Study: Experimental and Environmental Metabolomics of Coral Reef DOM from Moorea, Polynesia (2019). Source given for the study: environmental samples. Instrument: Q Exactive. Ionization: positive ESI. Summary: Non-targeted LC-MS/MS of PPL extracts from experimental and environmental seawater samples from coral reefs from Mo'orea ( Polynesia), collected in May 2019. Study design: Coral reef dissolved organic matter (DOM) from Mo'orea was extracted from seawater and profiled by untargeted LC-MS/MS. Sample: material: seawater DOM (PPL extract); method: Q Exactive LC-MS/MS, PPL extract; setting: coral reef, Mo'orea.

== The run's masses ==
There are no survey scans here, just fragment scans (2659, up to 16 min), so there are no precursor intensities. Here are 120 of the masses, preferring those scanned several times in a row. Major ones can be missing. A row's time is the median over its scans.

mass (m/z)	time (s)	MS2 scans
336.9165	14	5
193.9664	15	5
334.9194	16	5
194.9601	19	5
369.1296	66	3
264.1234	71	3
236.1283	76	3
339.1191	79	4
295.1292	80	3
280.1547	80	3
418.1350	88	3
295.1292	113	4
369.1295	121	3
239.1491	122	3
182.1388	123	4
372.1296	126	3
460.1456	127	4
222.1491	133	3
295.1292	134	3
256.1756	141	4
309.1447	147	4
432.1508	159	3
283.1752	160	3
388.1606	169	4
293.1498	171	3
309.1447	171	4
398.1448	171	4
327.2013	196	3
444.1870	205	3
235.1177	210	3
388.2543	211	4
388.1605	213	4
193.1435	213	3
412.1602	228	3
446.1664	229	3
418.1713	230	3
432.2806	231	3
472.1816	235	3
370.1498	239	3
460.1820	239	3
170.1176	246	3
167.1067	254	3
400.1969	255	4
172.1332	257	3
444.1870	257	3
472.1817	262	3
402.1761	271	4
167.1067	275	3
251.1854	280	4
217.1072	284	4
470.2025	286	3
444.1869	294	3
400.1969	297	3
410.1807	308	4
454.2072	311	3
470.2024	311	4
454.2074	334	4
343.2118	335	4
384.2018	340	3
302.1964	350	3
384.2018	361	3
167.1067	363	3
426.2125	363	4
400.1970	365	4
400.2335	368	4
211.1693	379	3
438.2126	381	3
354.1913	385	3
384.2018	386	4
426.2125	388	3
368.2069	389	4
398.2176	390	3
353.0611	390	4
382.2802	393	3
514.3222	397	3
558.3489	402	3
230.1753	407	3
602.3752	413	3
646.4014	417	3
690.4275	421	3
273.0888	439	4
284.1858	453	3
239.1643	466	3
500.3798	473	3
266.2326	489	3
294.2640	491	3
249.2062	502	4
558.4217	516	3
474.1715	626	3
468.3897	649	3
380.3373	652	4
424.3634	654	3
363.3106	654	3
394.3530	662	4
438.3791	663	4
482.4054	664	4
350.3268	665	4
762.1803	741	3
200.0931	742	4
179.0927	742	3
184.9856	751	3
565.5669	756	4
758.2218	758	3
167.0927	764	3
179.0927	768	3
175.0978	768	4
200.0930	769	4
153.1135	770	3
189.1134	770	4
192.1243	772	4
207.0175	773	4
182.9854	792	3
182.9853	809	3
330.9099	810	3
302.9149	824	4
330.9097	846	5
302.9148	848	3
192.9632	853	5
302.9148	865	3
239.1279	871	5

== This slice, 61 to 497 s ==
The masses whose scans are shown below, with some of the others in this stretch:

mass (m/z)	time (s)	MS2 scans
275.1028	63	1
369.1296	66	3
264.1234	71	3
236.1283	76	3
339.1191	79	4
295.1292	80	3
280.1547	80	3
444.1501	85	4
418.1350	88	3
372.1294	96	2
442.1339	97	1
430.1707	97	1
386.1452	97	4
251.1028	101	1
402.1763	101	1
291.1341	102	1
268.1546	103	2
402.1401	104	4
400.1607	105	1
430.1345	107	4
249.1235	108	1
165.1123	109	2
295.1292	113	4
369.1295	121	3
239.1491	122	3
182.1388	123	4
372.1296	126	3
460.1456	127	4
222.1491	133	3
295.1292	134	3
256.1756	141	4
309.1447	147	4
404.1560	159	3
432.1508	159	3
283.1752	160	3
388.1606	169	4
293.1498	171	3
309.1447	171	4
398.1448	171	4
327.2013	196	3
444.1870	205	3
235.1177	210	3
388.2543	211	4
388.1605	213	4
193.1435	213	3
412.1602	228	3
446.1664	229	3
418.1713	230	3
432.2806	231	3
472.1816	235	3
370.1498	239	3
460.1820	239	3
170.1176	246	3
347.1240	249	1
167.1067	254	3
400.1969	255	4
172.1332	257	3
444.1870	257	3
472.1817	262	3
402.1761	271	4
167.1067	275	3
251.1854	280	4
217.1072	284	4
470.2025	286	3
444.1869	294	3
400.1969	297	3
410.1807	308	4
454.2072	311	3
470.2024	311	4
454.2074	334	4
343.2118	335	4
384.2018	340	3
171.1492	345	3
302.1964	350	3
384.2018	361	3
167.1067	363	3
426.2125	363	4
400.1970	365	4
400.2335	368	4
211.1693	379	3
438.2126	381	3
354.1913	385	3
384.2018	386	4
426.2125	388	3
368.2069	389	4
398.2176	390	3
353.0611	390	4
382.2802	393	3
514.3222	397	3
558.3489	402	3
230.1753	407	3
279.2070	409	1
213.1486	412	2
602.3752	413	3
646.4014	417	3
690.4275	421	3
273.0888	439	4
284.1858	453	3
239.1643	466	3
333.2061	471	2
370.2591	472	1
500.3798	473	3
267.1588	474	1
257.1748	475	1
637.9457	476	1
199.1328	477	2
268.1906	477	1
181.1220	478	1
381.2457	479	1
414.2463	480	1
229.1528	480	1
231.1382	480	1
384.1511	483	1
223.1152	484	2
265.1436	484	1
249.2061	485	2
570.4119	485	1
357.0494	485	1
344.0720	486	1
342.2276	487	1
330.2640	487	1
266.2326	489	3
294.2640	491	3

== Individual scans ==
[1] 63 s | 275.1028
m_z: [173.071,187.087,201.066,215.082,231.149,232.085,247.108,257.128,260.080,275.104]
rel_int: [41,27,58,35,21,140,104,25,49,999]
The ion is C14H15N2O4+. Confidence 0.96.

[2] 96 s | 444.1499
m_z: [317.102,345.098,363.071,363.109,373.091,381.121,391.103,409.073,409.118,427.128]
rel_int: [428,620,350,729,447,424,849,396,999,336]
Likely formula C19H22O11 ([M+NH4]+, ion C19H26NO11+). Confidence 0.95.

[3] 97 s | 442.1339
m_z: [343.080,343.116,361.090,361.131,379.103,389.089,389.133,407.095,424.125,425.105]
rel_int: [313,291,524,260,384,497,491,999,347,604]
Precursor loses H2O to 424.125. No confident formula. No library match.

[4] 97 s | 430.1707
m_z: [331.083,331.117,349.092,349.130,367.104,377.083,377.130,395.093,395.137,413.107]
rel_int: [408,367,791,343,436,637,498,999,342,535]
Likely formula C19H24O10 ([M+NH4]+, ion C19H28NO10+). Confidence 0.95.

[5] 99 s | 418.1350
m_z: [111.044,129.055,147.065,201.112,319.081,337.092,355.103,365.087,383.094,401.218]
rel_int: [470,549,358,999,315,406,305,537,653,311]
Likely formula C17H20O11 ([M+NH4]+, ion C17H24NO11+). Confidence 0.89.

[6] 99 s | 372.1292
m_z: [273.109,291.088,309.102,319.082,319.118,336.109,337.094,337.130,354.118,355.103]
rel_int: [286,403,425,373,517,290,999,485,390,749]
Precursor loses NH3 to 355.103, H2O to 354.118, 2 H2O to 336.109. The ion is C16H22NO9+. Confidence 1.00.

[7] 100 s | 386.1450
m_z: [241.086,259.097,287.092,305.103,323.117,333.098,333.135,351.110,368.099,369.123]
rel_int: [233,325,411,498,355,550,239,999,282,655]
Likely formula C17H20O9 ([M+NH4]+, ion C17H24NO9+).

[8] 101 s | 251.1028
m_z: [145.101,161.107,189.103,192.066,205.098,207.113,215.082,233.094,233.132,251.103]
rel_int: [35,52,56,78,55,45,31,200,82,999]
Precursor loses H2O to 233.094, 2 H2O to 215.082, CO2 to 207.113, CH2O2 to 205.098. The ion is C12H15N2O4+. Confidence 1.00.

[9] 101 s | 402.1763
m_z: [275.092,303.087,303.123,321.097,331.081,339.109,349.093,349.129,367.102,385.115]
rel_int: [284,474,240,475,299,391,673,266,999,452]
Likely formula C18H24O9 ([M+NH4]+, ion C18H28NO9+). Confidence 0.96.

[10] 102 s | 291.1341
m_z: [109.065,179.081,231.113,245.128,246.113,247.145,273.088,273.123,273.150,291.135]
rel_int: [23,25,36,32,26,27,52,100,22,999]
Precursor loses H2O to 273.123, CO2 to 247.145, CH2O2 to 245.128, C2H4O2 to 231.113. The ion is C15H19N2O4+. This scan alone may not settle the call. Confidence 0.97.

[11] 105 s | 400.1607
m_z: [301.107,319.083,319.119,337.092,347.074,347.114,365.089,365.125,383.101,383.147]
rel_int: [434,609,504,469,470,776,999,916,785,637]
Precursor loses H2O + NH3 to 365.125. The ion is C18H26NO9+. Confidence 1.00.

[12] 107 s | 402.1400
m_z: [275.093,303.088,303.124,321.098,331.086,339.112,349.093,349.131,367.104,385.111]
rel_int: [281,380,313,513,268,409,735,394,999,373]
Precursor loses H2O + NH3 to 367.104. Likely formula C17H20O10 ([M+NH4]+, ion C17H24NO10+).

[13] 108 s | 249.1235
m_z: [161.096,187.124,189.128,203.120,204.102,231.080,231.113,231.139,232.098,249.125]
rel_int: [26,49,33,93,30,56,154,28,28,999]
Precursor loses NH3 to 232.098, H2O to 231.113, CH3NO to 204.102. Likely formula C13H16N2O3 ([M+H]+, ion C13H17N2O3+). Confidence 0.76.
Candidates for C13H16N2O3 [M+H]+, with the chance of each: CC(NCCc1c[nH]c2ccc(O)cc12)C(=O)O: 0.15; CCNC(Cc1c[nH]c2ccc(O)cc12)C(=O)O: 0.06; other: 0.79

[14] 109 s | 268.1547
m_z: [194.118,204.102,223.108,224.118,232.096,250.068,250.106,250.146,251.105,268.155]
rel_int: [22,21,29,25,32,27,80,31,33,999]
The ion is C14H22NO4+. This scan alone may not settle the call.

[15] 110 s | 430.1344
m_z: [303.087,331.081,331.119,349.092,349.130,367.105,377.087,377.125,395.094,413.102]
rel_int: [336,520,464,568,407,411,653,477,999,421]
Likely formula C18H20O11 ([M+NH4]+, ion C18H24NO11+). Confidence 0.94.

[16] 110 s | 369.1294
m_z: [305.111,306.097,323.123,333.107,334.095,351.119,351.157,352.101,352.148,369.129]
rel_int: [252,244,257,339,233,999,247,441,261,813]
Precursor loses H2O to 351.119, CH2O2 to 323.123. Ion formula probably C16H21N2O8+. This scan alone may not settle the call. Confidence 0.90.

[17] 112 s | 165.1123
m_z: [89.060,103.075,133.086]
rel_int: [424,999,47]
The ion is C7H17O4+. Confidence 1.00. Likely class: Organooxygen compounds.

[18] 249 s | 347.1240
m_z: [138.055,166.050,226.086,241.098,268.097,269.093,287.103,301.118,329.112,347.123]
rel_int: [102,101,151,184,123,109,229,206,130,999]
Likely formula C17H18N2O6 ([M+H]+, ion C17H19N2O6+). Confidence 0.78.

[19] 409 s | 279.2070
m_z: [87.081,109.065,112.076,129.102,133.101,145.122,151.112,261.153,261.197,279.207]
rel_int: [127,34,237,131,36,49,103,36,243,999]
Ion C16H27N2O2+; neutral C16H26N2O2, RDBE 5; structure open.

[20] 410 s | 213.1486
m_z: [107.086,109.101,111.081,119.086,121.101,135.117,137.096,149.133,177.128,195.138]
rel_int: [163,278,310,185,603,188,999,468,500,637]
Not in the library, but it fragments like gamma-Decalactone (CCCCCCC1CCC(=O)O1) offset by +42.0106 = +C2H2O. Ion C12H21O3+, neutral C12H20O3. The formula is firmer than the structure.

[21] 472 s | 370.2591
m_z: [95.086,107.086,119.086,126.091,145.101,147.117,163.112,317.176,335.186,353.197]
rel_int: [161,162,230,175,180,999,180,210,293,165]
Likely formula C20H32O5 ([M+NH4]+, ion C20H36NO5+). Confidence 0.92.

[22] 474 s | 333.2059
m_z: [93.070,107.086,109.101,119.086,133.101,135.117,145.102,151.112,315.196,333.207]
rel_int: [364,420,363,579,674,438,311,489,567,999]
The ion is C20H29O4+. Confidence 0.99.

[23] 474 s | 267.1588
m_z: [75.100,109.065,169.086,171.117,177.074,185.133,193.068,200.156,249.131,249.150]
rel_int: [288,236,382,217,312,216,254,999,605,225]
The ion is C15H23O4+. Confidence 1.00.

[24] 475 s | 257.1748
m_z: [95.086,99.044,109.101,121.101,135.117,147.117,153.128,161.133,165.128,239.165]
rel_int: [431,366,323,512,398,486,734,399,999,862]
The ion is C14H25O4+. Confidence 1.00.

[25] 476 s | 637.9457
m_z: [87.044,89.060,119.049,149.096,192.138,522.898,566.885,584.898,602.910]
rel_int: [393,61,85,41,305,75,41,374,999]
Precursor loses H2O + NH3 to 602.910. Fragments with one fitting formula: 89.060 C4H9O2+, 87.044 C4H7O2+. No confident formula. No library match.

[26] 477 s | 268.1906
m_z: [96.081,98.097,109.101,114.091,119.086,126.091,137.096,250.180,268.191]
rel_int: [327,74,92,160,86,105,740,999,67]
The ion is C15H26NO3+. Confidence 1.00.
Candidates for C15H25NO3 [M+H]+, with the chance of each: 2-[1-[(2-oxoazepan-1-yl)methyl]cyclohexyl]acetic acid, O=C(O)CC1(CN2CCCCCC2=O)CCCCC1: 0.25; other: 0.75

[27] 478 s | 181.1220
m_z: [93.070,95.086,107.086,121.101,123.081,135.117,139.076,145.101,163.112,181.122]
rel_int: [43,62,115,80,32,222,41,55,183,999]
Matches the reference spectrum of Dihydroactinidiolide. Formula C11H16O2, ion [M+H]+, structure CC1(C)CCCC2(C)OC(=O)C=C12.

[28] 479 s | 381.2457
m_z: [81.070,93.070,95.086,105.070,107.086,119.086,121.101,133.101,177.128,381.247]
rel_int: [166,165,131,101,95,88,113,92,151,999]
Fragments with one fitting formula: 121.101 C9H13+, 105.070 C8H9+, 95.086 C7H11+, 93.070 C7H9+, 81.070 C6H9+. No confident formula. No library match.

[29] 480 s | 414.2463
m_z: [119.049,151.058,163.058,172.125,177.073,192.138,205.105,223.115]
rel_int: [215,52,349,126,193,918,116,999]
C25H36NO2S+ fits the precursor's mass; [M+H]+ of C25H35NO2S. Structure not assigned.

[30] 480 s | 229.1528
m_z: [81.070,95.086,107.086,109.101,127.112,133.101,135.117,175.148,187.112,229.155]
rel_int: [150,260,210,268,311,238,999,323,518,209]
Ion formula probably C14H18N3+. The selected precursor is its M+1 isotope peak. Confidence 0.60.

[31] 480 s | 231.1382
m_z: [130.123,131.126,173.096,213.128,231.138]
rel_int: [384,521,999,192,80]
The ion is C15H19O2+. Confidence 1.00.

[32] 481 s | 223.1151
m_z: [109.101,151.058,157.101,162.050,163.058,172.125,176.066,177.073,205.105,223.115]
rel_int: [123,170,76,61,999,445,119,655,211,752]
The ion is C13H19OS+. Confidence 1.00. Likely class: Thiophenols.

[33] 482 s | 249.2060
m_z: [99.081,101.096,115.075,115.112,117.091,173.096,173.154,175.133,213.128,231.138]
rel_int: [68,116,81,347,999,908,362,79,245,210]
Likely formula C13H28O4 ([M+H]+, ion C13H29O4+). Confidence 0.94.

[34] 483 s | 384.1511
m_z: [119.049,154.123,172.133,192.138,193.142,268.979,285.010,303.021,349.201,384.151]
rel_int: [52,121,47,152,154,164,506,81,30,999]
Reads as siloxane background ion. This scan alone may not settle the call. Confidence 0.93.

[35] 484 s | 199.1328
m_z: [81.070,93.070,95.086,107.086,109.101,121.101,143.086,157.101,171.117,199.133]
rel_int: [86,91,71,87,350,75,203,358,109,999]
Likely formula C11H18O3 ([M+H]+, ion C11H19O3+). Confidence 0.89.

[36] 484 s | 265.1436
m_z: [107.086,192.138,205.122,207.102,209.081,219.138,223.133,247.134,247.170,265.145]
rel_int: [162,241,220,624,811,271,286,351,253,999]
The ion is C15H21O4+. Confidence 1.00.

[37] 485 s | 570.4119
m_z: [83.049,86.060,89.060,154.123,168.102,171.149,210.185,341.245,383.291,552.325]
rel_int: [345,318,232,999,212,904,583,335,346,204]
Ion formula probably C30H56N3O7+. Confidence 0.75.

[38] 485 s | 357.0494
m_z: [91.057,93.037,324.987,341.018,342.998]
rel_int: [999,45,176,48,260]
Tentative formulas, best first: C15H18ClN2O2S2+, score 0.13. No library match.

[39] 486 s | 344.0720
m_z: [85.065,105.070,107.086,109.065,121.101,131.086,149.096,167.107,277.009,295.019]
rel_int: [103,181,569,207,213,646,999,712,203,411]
Fragments with one fitting formula: 131.086 C10H11+, 121.101 C9H13+, 109.065 C7H9O+, 107.086 C8H11+, 105.070 C8H9+. Tentative formulas, best first: C15H19ClNO4S+, score 0.10. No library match.

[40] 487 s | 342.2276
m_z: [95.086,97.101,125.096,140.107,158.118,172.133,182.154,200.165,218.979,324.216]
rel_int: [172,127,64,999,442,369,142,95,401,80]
The ion is C18H32NO5+. Confidence 1.00.

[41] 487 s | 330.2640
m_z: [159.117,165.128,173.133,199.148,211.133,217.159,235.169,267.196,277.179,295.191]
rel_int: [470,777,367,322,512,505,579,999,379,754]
Likely formula C18H32O4 ([M+NH4]+, ion C18H36NO4+). Confidence 0.78.

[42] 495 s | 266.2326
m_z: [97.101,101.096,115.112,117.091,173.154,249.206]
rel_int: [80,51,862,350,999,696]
This mass peaks at the same time as that of scan 33, and together they fit one molecule, C13H28O4, as [M+H]+ there and [M+NH4]+ here. Precursor loses NH3 to 249.206. [M+NH4]+ of C13H28O4, probably Tri(propylene glycol) butyl ether, CCCCOCC(C)OCC(C)OCC(C)O. Confidence 0.71.
Candidates for C13H28O4 [M+NH4]+, with the chance of each: Tri(propylene glycol) butyl ether, CCCCOCC(C)OCC(C)OCC(C)O: 0.71; 3-[3-(3-butoxypropoxy)propoxy]propan-1-ol, CCCCOCCCOCCCOCCCO: 0.08; other: 0.21

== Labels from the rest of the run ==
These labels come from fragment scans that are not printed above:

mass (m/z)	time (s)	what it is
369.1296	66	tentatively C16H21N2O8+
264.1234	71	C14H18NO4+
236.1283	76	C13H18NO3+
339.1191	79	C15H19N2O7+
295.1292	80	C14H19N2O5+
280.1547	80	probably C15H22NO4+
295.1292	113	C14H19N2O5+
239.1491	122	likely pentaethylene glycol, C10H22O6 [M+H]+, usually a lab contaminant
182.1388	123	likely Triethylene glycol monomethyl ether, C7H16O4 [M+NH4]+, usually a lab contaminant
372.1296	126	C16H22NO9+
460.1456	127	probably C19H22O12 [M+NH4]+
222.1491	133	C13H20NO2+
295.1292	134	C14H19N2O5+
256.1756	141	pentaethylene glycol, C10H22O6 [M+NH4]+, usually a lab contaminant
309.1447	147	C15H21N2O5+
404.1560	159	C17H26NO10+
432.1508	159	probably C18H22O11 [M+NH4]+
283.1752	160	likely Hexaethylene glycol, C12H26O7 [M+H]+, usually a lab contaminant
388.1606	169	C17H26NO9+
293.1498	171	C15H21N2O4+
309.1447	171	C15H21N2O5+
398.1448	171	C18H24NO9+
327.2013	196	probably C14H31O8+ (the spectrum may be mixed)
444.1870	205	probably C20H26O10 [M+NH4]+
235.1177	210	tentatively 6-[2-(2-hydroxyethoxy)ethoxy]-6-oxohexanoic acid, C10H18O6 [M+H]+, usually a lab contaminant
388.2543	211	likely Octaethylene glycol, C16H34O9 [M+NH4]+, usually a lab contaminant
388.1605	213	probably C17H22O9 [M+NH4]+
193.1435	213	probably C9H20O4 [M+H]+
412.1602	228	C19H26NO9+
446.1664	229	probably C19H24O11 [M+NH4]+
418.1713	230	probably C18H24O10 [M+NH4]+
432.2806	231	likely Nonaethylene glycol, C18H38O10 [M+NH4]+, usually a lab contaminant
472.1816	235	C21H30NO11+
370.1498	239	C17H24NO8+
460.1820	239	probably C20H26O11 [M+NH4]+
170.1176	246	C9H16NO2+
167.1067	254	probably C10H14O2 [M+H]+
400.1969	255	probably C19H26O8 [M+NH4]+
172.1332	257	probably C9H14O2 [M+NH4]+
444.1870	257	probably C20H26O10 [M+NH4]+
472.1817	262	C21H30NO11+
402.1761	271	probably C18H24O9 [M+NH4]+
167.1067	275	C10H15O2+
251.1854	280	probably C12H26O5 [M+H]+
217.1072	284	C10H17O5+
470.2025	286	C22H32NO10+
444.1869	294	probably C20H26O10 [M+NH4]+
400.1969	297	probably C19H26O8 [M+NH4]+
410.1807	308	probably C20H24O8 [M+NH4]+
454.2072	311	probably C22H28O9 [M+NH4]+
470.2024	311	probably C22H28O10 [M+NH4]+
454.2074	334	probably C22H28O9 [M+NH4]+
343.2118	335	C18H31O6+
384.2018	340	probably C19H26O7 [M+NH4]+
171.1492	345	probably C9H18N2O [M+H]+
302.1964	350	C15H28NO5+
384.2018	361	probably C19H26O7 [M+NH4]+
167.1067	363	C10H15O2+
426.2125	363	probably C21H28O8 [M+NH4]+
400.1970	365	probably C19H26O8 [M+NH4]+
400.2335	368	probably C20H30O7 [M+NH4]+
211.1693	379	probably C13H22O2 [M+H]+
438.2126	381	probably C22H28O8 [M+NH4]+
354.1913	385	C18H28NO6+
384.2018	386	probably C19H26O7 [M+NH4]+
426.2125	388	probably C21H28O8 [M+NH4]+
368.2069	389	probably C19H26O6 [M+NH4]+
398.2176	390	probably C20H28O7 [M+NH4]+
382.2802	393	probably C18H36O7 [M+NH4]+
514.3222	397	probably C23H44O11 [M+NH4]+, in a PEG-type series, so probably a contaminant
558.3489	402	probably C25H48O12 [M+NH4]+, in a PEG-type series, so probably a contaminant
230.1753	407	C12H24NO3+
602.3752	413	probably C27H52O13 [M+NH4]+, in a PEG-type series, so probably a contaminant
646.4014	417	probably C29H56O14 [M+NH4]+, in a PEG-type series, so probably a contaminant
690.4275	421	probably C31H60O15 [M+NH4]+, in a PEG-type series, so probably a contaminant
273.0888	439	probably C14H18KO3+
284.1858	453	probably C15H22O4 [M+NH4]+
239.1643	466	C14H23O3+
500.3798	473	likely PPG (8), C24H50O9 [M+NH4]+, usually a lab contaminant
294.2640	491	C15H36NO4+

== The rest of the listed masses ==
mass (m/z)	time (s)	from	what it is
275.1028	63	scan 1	C14H15N2O4+
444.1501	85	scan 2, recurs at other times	probably C19H22O11 [M+NH4]+ (perhaps background, or a peak's tail)
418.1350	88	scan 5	probably C17H20O11 [M+NH4]+
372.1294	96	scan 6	C16H22NO9+
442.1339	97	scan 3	no label
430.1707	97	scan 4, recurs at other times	probably C19H24O10 [M+NH4]+ (perhaps background, or a peak's tail)
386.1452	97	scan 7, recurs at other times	probably C17H20O9 [M+NH4]+ (perhaps background, or a peak's tail)
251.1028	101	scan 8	C12H15N2O4+
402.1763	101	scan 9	probably C18H24O9 [M+NH4]+
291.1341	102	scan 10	probably C15H19N2O4+
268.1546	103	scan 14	probably C14H22NO4+
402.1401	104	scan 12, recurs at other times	probably C17H20O10 [M+NH4]+ (perhaps background, or a peak's tail)
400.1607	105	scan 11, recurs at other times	C18H26NO9+ (perhaps background, or a peak's tail)
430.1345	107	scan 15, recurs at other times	probably C18H20O11 [M+NH4]+ (perhaps background, or a peak's tail)
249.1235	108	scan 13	probably C13H16N2O3 [M+H]+
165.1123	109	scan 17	C7H17O4+
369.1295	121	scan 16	tentatively C16H21N2O8+
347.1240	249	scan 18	probably C17H18N2O6 [M+H]+
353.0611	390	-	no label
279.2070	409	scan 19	C16H27N2O2+
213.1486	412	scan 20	C12H21O3+
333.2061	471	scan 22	C20H29O4+
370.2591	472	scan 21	probably C20H32O5 [M+NH4]+
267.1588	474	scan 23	C15H23O4+
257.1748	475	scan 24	C14H25O4+
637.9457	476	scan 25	no label
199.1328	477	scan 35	probably C11H18O3 [M+H]+
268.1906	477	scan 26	C15H26NO3+
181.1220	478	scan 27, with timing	putatively Dihydroactinidiolide, C11H16O2 [M+H]+, though it may just be [M+H-H2O]+ of the molecule that gives 199.1328 (C11H18O3)
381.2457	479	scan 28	no label
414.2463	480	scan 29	probably C25H35NO2S [M+H]+
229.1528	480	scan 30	perhaps an isotope peak of C14H18N3+
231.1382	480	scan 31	C15H19O2+
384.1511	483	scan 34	probably a siloxane background ion
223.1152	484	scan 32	C13H19OS+
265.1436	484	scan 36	C15H21O4+
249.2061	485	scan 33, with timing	probably [M+H]+ of the molecule that gives 266.2326 (likely Tri(propylene glycol) butyl ether), usually a lab contaminant
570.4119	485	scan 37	tentatively C30H56N3O7+
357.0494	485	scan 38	no label
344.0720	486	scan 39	no label
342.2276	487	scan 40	C18H32NO5+
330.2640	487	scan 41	probably C18H32O4 [M+NH4]+
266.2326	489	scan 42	likely Tri(propylene glycol) butyl ether, C13H28O4 [M+NH4]+, usually a lab contaminant

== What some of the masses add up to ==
- At 489 s, 2 masses probably come from one molecule, likely Tri(propylene glycol) butyl ether (C13H28O4), usually a lab contaminant: 266.2326 [M+NH4]+ and 249.2061 [M+H]+.